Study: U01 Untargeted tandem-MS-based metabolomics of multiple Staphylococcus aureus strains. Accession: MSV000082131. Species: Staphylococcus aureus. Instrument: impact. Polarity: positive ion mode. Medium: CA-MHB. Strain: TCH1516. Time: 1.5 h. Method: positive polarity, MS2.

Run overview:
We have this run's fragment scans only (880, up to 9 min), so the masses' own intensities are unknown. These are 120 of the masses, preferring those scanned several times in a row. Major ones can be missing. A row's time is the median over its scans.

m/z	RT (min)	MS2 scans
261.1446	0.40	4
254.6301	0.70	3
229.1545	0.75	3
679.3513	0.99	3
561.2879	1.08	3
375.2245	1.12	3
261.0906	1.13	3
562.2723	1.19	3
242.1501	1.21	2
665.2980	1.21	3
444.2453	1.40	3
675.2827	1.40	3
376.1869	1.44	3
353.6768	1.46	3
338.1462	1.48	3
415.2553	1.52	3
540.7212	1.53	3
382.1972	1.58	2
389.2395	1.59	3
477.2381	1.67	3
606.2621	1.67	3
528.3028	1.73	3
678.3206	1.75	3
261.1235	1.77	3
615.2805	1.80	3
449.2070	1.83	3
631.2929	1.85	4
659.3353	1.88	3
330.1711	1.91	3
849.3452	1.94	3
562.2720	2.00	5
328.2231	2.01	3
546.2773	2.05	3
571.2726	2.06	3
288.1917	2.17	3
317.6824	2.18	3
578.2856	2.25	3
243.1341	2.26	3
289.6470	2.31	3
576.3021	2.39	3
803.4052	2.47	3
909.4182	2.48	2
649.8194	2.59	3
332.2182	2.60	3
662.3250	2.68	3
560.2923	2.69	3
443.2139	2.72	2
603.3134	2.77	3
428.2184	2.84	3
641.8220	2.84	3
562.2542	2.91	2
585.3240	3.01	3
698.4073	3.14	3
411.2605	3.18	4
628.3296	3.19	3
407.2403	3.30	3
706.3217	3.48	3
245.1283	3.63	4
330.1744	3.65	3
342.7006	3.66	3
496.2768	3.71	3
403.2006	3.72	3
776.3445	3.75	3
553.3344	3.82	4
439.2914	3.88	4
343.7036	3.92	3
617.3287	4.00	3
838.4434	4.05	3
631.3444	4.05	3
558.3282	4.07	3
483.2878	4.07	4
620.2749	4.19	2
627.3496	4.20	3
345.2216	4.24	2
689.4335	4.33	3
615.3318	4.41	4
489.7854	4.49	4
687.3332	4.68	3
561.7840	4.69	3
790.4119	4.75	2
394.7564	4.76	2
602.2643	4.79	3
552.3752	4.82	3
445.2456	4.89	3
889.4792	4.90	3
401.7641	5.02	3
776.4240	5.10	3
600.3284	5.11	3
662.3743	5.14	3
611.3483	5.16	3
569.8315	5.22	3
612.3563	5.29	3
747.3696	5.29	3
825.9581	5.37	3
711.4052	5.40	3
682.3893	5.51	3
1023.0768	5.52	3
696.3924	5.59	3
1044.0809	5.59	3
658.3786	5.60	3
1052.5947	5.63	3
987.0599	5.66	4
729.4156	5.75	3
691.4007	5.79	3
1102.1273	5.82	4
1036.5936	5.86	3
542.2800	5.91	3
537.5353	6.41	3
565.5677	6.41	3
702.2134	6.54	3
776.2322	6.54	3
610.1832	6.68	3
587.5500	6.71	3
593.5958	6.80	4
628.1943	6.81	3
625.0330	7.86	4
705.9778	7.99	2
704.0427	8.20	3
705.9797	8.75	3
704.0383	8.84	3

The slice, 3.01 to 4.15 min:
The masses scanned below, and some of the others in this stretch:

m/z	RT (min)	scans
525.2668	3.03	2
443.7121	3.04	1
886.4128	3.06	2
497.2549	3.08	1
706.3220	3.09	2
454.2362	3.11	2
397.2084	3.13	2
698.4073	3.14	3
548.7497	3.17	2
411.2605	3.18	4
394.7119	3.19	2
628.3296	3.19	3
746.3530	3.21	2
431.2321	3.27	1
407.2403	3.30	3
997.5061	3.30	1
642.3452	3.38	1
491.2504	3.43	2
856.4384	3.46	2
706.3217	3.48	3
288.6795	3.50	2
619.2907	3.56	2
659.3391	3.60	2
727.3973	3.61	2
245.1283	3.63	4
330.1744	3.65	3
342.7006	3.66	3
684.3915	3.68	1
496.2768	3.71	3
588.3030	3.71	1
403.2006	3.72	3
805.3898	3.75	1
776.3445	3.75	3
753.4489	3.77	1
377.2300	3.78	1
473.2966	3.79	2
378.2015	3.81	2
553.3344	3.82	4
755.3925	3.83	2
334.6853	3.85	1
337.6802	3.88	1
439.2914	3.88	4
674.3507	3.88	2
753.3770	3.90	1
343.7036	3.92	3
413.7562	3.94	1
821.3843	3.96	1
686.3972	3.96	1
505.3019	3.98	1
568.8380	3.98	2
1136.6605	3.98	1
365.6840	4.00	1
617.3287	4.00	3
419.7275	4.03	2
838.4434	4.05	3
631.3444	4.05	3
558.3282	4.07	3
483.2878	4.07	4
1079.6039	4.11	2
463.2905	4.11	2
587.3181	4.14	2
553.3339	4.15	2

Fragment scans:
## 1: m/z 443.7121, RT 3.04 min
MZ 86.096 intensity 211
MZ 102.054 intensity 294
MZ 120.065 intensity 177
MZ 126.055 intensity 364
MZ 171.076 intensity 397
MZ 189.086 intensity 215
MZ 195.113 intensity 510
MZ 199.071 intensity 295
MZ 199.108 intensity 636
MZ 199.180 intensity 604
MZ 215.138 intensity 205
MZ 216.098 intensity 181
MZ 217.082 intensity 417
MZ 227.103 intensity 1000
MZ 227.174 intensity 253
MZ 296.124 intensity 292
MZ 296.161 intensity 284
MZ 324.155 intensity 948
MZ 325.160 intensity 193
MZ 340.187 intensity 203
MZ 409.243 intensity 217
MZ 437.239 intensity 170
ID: Small ions: 120.065 C4H10NO3+, 102.054 C4H8NO2+, 86.096 C5H12N+. Often a marker: 86.096 (leucine or isoleucine immonium); isomers are possible.

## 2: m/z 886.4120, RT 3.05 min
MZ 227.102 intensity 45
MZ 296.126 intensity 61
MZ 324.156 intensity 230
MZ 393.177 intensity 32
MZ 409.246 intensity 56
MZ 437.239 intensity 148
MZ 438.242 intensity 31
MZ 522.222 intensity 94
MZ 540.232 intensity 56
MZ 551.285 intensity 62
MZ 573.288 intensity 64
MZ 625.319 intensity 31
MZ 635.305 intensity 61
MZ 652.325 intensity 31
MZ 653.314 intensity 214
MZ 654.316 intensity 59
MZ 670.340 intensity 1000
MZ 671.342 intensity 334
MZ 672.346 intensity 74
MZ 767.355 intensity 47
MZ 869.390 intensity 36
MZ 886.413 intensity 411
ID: C37H60N9O16+; most likely C37H59N9O16 as [M+H]+. No structure assigned. A better scan would help confirm this. Confidence 0.75.
Assigned peaks: 886.413: C37H60N9O16+ precursor; 767.355: C33H51N8O13+

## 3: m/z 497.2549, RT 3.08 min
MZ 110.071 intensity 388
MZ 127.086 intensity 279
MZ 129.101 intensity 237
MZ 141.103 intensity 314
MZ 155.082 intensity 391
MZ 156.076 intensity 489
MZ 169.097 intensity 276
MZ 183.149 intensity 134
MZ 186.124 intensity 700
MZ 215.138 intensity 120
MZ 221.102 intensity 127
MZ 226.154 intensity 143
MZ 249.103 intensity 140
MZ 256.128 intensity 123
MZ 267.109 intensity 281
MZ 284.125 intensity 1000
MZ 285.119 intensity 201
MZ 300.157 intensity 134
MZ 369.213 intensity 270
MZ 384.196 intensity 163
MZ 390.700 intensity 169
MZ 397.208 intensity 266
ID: Small ions: 141.103 C7H13N2O+.

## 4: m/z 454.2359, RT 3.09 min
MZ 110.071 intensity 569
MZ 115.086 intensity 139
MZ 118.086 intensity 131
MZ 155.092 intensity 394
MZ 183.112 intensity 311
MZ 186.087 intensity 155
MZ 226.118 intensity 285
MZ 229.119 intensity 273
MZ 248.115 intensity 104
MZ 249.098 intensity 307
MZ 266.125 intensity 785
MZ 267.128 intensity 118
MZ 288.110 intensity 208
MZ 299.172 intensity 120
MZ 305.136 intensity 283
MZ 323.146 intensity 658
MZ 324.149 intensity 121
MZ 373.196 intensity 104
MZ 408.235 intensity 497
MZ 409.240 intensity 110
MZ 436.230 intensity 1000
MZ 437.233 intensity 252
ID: Small ions: 118.086 C5H12NO2+, 115.086 C5H11N2O+.

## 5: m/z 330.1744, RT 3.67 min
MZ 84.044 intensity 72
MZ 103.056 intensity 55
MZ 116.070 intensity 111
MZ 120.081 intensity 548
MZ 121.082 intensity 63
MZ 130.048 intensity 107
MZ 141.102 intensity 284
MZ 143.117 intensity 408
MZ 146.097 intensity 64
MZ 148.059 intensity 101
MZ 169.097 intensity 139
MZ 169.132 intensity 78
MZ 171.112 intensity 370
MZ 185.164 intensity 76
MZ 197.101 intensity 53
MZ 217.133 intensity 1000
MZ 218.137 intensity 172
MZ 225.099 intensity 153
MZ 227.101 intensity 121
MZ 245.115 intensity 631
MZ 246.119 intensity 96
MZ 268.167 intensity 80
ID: Small ions: 146.097 C10H12N+, 120.081 C8H10N+, 116.070 C5H10NO2+, 84.044 C4H6NO+. Often a marker: 120.081 (phenylalanine immonium); isomers are possible.

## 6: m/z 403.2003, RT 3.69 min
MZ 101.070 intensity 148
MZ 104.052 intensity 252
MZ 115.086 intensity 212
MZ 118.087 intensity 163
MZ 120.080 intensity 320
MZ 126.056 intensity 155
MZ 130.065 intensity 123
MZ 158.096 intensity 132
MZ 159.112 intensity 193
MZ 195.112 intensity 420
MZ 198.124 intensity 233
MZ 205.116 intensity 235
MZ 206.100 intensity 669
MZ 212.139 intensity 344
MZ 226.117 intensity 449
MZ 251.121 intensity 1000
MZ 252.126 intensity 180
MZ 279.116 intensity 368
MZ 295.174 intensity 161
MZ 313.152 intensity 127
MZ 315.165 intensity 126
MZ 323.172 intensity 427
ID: Small ions: 130.065 C9H8N+, 126.056 C6H8NO2+, 118.087 C5H12NO2+, 115.086 C5H11N2O+, 101.070 C4H9N2O+.

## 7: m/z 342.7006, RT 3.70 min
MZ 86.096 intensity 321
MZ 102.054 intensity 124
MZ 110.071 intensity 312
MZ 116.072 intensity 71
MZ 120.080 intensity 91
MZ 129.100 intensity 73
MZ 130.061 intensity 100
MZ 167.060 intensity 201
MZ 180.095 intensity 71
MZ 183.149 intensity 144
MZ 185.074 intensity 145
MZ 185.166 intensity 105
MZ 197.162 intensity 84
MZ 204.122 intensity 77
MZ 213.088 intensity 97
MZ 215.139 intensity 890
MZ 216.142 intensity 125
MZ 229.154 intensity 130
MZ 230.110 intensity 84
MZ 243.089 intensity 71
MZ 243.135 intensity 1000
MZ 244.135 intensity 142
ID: Small ions: 116.072 C5H10NO2+, 102.054 C4H8NO2+, 86.096 C5H12N+. Often a marker: 86.096 (leucine or isoleucine immonium); isomers are possible.

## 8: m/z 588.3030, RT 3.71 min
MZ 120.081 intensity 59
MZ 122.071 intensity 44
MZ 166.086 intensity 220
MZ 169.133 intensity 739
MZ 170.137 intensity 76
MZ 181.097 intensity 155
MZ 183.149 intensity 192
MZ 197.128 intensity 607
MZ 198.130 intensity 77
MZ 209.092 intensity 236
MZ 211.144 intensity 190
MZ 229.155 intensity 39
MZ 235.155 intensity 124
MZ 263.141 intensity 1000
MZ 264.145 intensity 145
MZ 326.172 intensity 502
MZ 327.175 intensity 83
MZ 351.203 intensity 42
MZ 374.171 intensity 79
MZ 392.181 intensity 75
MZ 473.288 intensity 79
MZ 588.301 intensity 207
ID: Likely CC(C)C(NC(=O)C1CCCN1)C(=O)NC(CCC(=O)O)C(=O)N1CCCC1C(=O)NC(Cc1ccccc1)C(=O)O or a close isomer (C29H41N5O8, [M+H]+). Confidence 0.78. Likely class: Polypeptides.
Assigned peaks: 588.301: C29H42N5O8+ precursor; 374.171: C19H24N3O5+; 211.144: C11H19N2O2+; 209.092: C10H13N2O3+; 197.128: C10H17N2O2+; 183.149: C10H19N2O+; 181.097: C9H13N2O2+; 169.133: C9H17N2O+; 166.086: C9H12NO2+; 122.071: C6H8N3+; 120.081: C8H10N+

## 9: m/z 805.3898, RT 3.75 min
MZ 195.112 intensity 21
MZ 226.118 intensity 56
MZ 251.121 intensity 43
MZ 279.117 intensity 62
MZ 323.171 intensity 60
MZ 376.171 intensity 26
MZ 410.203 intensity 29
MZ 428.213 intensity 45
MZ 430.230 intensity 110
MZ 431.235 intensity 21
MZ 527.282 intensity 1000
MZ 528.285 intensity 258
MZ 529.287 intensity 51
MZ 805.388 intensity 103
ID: C37H57N8O10S+; most likely C37H56N8O10S as [M+H]+. No structure assigned. Confidence 0.86.
Possible structures for C37H56N8O10S [M+H]+ (probability): 0.21 CSCCC(N)C(=O)NC(Cc1ccccc1)C(=O)N1CCCC1C(=O)N1CCCC1C(=O)NC(CCC(N)=O)C(=O)NC(CO)C(=O)NC(C(=O)O)C(C)C (in silico); 0.79 something else
Assigned peaks: 805.388: C37H57N8O10S+ precursor; 226.118: C10H16N3O3+

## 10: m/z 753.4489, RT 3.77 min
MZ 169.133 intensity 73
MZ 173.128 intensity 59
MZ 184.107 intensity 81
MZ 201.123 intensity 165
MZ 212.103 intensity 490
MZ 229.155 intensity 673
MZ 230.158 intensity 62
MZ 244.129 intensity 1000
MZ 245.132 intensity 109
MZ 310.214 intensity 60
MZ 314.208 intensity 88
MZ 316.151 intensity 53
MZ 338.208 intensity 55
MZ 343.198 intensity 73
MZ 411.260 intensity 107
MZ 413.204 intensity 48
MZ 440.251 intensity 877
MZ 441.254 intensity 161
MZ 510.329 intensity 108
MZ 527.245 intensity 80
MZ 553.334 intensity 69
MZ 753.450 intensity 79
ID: C35H61N8O10+; most likely C35H60N8O10 as [M+H]+. No structure assigned. Confidence 0.81.
Assigned peaks: 753.450: C35H61N8O10+ precursor; 527.245: C22H35N6O9+; 229.155: C11H21N2O3+; 212.103: C9H14N3O3+; 201.123: C9H17N2O3+; 184.107: C8H14N3O2+; 173.128: C8H17N2O2+; 169.133: C9H17N2O+

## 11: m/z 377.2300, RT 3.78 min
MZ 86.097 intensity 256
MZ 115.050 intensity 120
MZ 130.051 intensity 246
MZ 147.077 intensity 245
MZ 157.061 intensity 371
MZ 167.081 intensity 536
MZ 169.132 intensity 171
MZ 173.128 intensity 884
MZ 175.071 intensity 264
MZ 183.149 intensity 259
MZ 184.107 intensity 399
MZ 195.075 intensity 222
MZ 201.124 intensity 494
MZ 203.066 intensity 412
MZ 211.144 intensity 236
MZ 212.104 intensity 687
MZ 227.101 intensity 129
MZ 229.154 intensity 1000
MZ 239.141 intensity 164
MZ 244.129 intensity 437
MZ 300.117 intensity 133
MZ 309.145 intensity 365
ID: Small ions: 86.097 C5H12N+. Often a marker: 86.097 (leucine or isoleucine immonium); isomers are possible.

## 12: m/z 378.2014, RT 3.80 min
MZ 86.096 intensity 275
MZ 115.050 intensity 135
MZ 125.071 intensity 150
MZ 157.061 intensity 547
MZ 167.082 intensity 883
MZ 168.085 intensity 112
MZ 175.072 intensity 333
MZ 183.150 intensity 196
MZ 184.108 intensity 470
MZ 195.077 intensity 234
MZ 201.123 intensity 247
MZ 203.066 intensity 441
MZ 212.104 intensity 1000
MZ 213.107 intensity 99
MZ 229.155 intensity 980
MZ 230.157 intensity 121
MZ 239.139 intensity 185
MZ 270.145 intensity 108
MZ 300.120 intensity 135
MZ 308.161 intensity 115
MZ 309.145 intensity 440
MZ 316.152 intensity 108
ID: Reads as magnesium adduct ion (MgC18H30N2O5+). Confidence 0.60.

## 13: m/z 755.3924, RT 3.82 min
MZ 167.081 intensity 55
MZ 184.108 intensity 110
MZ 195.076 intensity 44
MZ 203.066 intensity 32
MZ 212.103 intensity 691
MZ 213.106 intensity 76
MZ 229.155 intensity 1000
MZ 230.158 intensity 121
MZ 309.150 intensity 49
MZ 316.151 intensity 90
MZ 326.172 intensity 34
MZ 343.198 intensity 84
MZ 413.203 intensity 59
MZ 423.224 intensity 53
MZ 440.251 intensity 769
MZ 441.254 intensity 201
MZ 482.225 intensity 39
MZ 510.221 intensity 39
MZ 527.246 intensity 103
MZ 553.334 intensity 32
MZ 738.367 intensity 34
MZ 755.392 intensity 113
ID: C33H55N8O12+; most likely C33H54N8O12 as [M+H]+. No structure assigned. Confidence 0.86.
Assigned peaks: 755.392: C33H55N8O12+ precursor; 229.155: C11H21N2O3+; 212.103: C9H14N3O3+; 195.076: C9H11N2O3+; 184.108: C8H14N3O2+; 167.081: C8H11N2O2+

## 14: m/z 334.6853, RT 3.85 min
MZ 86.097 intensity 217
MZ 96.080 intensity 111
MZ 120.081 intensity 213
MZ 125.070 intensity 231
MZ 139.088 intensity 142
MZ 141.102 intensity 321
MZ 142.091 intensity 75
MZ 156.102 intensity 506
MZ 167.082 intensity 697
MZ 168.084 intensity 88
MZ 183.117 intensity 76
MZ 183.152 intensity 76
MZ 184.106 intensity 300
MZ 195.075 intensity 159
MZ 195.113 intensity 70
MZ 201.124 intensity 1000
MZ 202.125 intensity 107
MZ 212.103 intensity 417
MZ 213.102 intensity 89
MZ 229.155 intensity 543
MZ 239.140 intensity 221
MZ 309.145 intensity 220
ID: Small ions: 120.081 C8H10N+, 86.097 C5H12N+. Often a marker: 120.081 (phenylalanine immonium), 86.097 (leucine or isoleucine immonium); isomers are possible.

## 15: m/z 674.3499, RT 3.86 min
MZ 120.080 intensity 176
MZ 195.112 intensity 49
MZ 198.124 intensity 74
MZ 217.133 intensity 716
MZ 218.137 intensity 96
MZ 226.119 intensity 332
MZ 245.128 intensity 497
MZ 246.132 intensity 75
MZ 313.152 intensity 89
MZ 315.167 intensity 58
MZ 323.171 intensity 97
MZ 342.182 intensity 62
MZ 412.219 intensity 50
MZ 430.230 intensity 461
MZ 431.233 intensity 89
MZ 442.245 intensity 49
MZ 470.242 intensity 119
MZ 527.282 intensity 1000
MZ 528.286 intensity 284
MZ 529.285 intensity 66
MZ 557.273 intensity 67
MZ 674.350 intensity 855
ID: Likely CC(C)C(NC(=O)C(CO)NC(=O)C(CCC(N)=O)NC(=O)C1CCCN1C(=O)C1CCCN1C(=O)C(N)Cc1ccccc1)C(=O)O or a close isomer (C32H47N7O9, [M+H]+). Confidence 0.74. Likely class: Polypeptides.
Assigned peaks: 674.350: C32H48N7O9+ precursor; 245.128: C14H17N2O2+; 226.119: C10H16N3O3+; 217.133: C13H17N2O+; 198.124: C9H16N3O2+; 195.112: C10H15N2O2+; 120.080: C8H10N+

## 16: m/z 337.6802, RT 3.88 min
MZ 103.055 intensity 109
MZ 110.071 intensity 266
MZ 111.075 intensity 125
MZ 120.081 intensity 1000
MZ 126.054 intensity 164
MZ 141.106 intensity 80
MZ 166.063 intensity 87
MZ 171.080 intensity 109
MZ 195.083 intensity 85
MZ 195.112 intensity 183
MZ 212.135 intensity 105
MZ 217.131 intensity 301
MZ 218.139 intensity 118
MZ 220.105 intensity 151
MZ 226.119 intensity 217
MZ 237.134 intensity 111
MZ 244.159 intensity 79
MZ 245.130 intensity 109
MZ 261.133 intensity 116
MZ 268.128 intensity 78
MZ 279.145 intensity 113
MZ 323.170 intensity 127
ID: Small ions: 120.081 C8H10N+, 103.055 C8H7+. Often a marker: 120.081 (phenylalanine immonium); isomers are possible.

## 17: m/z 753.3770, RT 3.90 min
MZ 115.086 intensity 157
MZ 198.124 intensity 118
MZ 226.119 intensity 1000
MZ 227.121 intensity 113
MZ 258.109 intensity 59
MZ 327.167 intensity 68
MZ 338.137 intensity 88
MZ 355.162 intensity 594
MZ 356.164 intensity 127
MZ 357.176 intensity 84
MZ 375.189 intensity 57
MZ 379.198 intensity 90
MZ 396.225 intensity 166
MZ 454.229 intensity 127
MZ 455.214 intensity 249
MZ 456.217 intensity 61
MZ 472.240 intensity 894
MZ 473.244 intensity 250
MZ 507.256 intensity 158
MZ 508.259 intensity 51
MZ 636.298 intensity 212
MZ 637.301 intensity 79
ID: C33H53N8O12+; most likely C33H52N8O12 as [M+H]+. No structure assigned. Confidence 0.80.
Assigned peaks: 226.119: C10H16N3O3+; 198.124: C9H16N3O2+; 115.086: C5H11N2O+

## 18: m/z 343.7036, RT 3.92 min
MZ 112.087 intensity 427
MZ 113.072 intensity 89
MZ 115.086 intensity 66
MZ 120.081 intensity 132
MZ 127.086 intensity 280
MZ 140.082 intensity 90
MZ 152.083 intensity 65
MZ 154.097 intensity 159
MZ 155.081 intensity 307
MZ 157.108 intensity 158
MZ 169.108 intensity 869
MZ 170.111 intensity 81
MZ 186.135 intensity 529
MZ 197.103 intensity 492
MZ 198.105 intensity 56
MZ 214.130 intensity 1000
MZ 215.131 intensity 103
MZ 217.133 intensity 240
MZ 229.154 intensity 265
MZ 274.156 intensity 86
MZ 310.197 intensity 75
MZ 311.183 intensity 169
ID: Small ions: 120.081 C8H10N+, 115.086 C5H11N2O+, 113.072 C5H9N2O+.

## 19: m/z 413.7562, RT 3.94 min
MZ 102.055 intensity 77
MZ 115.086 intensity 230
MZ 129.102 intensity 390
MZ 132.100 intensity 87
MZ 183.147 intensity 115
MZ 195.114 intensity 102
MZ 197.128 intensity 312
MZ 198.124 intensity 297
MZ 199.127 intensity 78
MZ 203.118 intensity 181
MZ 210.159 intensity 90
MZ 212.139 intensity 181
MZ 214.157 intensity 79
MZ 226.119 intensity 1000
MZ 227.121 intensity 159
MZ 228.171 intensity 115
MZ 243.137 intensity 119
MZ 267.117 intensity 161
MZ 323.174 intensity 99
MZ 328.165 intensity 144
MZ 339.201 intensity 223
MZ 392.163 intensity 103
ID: Small ions: 115.086 C5H11N2O+, 102.055 C4H8NO2+.

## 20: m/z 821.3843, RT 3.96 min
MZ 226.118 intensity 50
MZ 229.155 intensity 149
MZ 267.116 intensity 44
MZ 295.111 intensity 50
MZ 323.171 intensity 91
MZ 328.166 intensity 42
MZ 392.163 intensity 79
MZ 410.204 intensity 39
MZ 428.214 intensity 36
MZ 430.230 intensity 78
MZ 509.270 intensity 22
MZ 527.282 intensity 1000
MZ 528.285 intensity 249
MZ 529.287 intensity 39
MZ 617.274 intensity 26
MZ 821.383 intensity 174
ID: C37H57N8O11S+; most likely C37H56N8O11S as [M+H]+. No structure assigned. Confidence 0.78.
Possible structures for C37H56N8O11S [M+H]+ (probability): 0.14 CC(C)C(NC(=O)C(CO)NC(=O)C(CCC(N)=O)NC(=O)C1CCCN1C(=O)C1CCCN1C(=O)C(Cc1ccccc1)NC(=O)C(N)CCS(C)=O)C(=O)O (in silico); 0.86 something else
Assigned peaks: 821.383: C37H57N8O11S+ precursor; 229.155: C11H21N2O3+; 226.118: C10H16N3O3+

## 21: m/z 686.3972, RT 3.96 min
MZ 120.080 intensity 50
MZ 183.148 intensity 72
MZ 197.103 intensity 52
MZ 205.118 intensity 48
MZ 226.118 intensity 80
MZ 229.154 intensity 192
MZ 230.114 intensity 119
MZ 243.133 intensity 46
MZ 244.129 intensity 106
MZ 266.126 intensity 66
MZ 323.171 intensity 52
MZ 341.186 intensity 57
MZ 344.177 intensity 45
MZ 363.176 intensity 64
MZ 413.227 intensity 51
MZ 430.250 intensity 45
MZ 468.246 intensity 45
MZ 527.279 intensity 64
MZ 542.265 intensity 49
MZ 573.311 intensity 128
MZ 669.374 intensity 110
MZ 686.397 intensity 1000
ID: C33H52N9O7+; most likely C33H51N9O7 as [M+H]+. No structure assigned. Confidence 0.83.
Possible structures for C33H51N9O7 [M+H]+ (probability): 0.46 CCC(C)C(NC(=O)C1CCCN1C(=O)C(Cc1ccccc1)NC(=O)C1CCCN1C(=O)CNC(=O)C(N)CCCNC(=N)N)C(=O)O; 0.54 something else
Assigned peaks: 686.397: C33H52N9O7+ precursor; 669.374: C33H49N8O7+; 573.311: C27H41N8O6+; 229.154: C11H21N2O3+; 226.118: C10H16N3O3+; 183.148: C10H19N2O+; 120.080: C8H10N+

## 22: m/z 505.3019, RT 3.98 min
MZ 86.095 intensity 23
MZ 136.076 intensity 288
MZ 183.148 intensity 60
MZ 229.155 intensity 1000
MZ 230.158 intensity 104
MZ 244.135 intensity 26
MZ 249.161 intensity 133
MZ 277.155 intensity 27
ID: [M+H]+ of C26H40N4O6; a weak lead is CCC(C)C(NC(=O)C1CCCN1C(=O)C(NC(=O)C(N)Cc1ccc(O)cc1)C(C)CC)C(=O)O or something close to it. Confidence 0.53.
Possible structures for C26H40N4O6 [M+H]+ (probability): 0.38 CCC(C)C(NC(=O)C1CCCN1C(=O)C(NC(=O)C(N)Cc1ccc(O)cc1)C(C)CC)C(=O)O; 0.03 CCC(C)C(NC(=O)C1CCCN1C(=O)C(CC(C)C)NC(=O)C(N)Cc1ccc(O)cc1)C(=O)O (in silico); 0.03 CCC(C)C(NC(=O)C(N)Cc1ccc(O)cc1)C(=O)N1CCCC1C(=O)NC(CC(C)C)C(=O)O (in silico); 0.56 something else
Assigned peaks: 249.161: C14H21N2O2+; 229.155: C11H21N2O3+; 183.148: C10H19N2O+; 136.076: C8H10NO+

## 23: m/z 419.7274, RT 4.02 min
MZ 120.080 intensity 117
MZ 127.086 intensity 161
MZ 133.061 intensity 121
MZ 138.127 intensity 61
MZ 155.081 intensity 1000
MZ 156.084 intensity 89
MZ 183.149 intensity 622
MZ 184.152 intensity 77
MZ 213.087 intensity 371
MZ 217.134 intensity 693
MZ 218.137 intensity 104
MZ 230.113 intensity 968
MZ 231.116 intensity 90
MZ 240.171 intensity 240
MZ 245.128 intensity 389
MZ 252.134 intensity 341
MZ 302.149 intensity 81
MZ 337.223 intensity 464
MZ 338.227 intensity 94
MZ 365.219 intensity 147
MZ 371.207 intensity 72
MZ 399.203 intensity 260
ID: Small ions: 138.127 C9H16N+, 120.080 C8H10N+.

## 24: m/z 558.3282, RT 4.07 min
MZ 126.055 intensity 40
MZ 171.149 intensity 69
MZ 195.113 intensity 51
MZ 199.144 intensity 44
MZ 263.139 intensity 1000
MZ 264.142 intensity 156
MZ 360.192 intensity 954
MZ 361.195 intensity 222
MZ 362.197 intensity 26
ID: Likely CC(C)C(N)C(=O)NC(C(=O)N1CCCC1C(=O)N1CCCC1C(=O)NC(Cc1ccccc1)C(=O)O)C(C)C or a close isomer (C29H43N5O6, [M+H]+). Confidence 0.79. Likely class: Polypeptides.
Assigned peaks: 360.192: C19H26N3O4+; 263.139: C14H19N2O3+; 199.144: C10H19N2O2+; 195.113: C10H15N2O2+; 171.149: C9H19N2O+; 126.055: C6H8NO2+

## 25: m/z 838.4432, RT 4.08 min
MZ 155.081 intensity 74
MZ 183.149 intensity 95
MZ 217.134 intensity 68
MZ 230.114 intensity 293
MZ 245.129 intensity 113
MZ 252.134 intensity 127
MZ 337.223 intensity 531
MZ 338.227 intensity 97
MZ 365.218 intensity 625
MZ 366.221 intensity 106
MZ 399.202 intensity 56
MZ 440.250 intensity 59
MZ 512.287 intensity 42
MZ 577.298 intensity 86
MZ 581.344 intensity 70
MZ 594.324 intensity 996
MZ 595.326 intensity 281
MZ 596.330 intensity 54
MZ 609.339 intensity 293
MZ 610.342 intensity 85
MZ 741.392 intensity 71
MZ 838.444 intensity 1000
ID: [M+H]+ of C41H59N9O10; a weak lead is CCC(C)C(NC(=O)C1CCCN1C(=O)CNC(=O)C1CCCN1C(=O)C(Cc1ccccc1)NC(=O)C1CCCN1)C(=O)N1CCCC1C(=O)NC(CC(N)=O)C(=O)O or something close to it. Confidence 0.52. Likely class: Peptidomimetics.
Assigned peaks: 838.444: C41H60N9O10+ precursor; 741.392: C36H53N8O9+; 252.134: C12H18N3O3+; 245.129: C14H17N2O2+; 217.134: C13H17N2O+; 183.149: C10H19N2O+; 155.081: C7H11N2O2+

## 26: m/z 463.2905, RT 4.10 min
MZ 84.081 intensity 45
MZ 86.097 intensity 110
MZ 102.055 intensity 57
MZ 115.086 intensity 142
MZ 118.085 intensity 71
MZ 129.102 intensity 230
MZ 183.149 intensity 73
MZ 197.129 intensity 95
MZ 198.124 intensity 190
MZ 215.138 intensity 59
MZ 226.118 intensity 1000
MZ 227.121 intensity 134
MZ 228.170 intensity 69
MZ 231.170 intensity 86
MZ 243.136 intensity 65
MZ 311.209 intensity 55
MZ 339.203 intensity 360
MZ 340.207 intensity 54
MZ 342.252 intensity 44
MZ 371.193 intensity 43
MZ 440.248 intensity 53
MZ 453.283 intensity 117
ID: Small ions: 118.085 C5H12NO2+, 115.086 C5H11N2O+, 102.055 C4H8NO2+, 86.097 C5H12N+.

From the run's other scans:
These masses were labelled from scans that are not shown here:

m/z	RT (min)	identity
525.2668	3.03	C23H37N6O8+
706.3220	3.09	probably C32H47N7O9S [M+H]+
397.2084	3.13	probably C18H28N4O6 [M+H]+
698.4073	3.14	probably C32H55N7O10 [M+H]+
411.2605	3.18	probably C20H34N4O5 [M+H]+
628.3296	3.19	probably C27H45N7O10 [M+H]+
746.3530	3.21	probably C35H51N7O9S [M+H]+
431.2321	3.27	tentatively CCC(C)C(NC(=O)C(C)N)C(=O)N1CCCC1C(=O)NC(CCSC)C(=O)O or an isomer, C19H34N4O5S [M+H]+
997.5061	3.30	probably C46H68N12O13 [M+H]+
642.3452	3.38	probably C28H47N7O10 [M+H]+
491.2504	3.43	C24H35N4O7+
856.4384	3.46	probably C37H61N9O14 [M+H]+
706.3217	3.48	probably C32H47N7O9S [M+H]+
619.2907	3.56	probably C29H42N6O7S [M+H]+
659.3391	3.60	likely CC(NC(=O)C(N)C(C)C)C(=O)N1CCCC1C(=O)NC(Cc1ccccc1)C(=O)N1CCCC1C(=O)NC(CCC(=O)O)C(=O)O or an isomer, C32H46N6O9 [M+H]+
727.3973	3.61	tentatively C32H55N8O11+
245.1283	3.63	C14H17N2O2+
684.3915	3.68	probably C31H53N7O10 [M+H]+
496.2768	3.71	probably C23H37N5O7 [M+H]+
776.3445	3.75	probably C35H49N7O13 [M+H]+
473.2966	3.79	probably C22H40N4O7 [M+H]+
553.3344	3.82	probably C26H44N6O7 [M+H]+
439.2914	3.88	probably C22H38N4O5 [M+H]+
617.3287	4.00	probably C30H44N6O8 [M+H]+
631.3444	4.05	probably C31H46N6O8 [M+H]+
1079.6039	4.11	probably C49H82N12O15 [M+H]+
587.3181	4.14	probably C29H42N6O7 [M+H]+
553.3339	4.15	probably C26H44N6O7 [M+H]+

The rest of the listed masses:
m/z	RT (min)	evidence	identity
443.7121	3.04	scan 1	unknown
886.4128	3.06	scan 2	probably C37H59N9O16 [M+H]+
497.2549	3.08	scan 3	unknown
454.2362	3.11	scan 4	unknown
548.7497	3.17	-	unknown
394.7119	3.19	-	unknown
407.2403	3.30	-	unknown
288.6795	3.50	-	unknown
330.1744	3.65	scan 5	unknown
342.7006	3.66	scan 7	unknown
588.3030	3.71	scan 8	likely CC(C)C(NC(=O)C1CCCN1)C(=O)NC(CCC(=O)O)C(=O)N1CCCC1C(=O)NC(Cc1ccccc1)C(=O)O or an isomer, C29H41N5O8 [M+H]+
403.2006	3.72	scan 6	unknown
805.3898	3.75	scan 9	probably C37H56N8O10S [M+H]+
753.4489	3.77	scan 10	probably C35H60N8O10 [M+H]+
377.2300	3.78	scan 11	unknown
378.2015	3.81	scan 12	probably a magnesium adduct ion
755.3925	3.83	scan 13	probably C33H54N8O12 [M+H]+
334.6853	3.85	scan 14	unknown
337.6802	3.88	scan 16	unknown
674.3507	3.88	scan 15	likely CC(C)C(NC(=O)C(CO)NC(=O)C(CCC(N)=O)NC(=O)C1CCCN1C(=O)C1CCCN1C(=O)C(N)Cc1ccccc1)C(=O)O or an isomer, C32H47N7O9 [M+H]+
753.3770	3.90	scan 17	probably C33H52N8O12 [M+H]+
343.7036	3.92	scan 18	unknown
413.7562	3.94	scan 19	unknown
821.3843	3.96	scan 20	probably C37H56N8O11S [M+H]+
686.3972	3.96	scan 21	probably C33H51N9O7 [M+H]+
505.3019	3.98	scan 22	tentatively CCC(C)C(NC(=O)C1CCCN1C(=O)C(NC(=O)C(N)Cc1ccc(O)cc1)C(C)CC)C(=O)O or an isomer, C26H40N4O6 [M+H]+
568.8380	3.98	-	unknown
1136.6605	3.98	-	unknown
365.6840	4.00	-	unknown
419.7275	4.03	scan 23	unknown
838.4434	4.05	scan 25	tentatively CCC(C)C(NC(=O)C1CCCN1C(=O)CNC(=O)C1CCCN1C(=O)C(Cc1ccccc1)NC(=O)C1CCCN1)C(=O)N1CCCC1C(=O)NC(CC(N)=O)C(=O)O or an isomer, C41H59N9O10 [M+H]+
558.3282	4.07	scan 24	likely CC(C)C(N)C(=O)NC(C(=O)N1CCCC1C(=O)N1CCCC1C(=O)NC(Cc1ccccc1)C(=O)O)C(C)C or an isomer, C29H43N5O6 [M+H]+
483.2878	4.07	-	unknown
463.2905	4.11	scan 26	unknown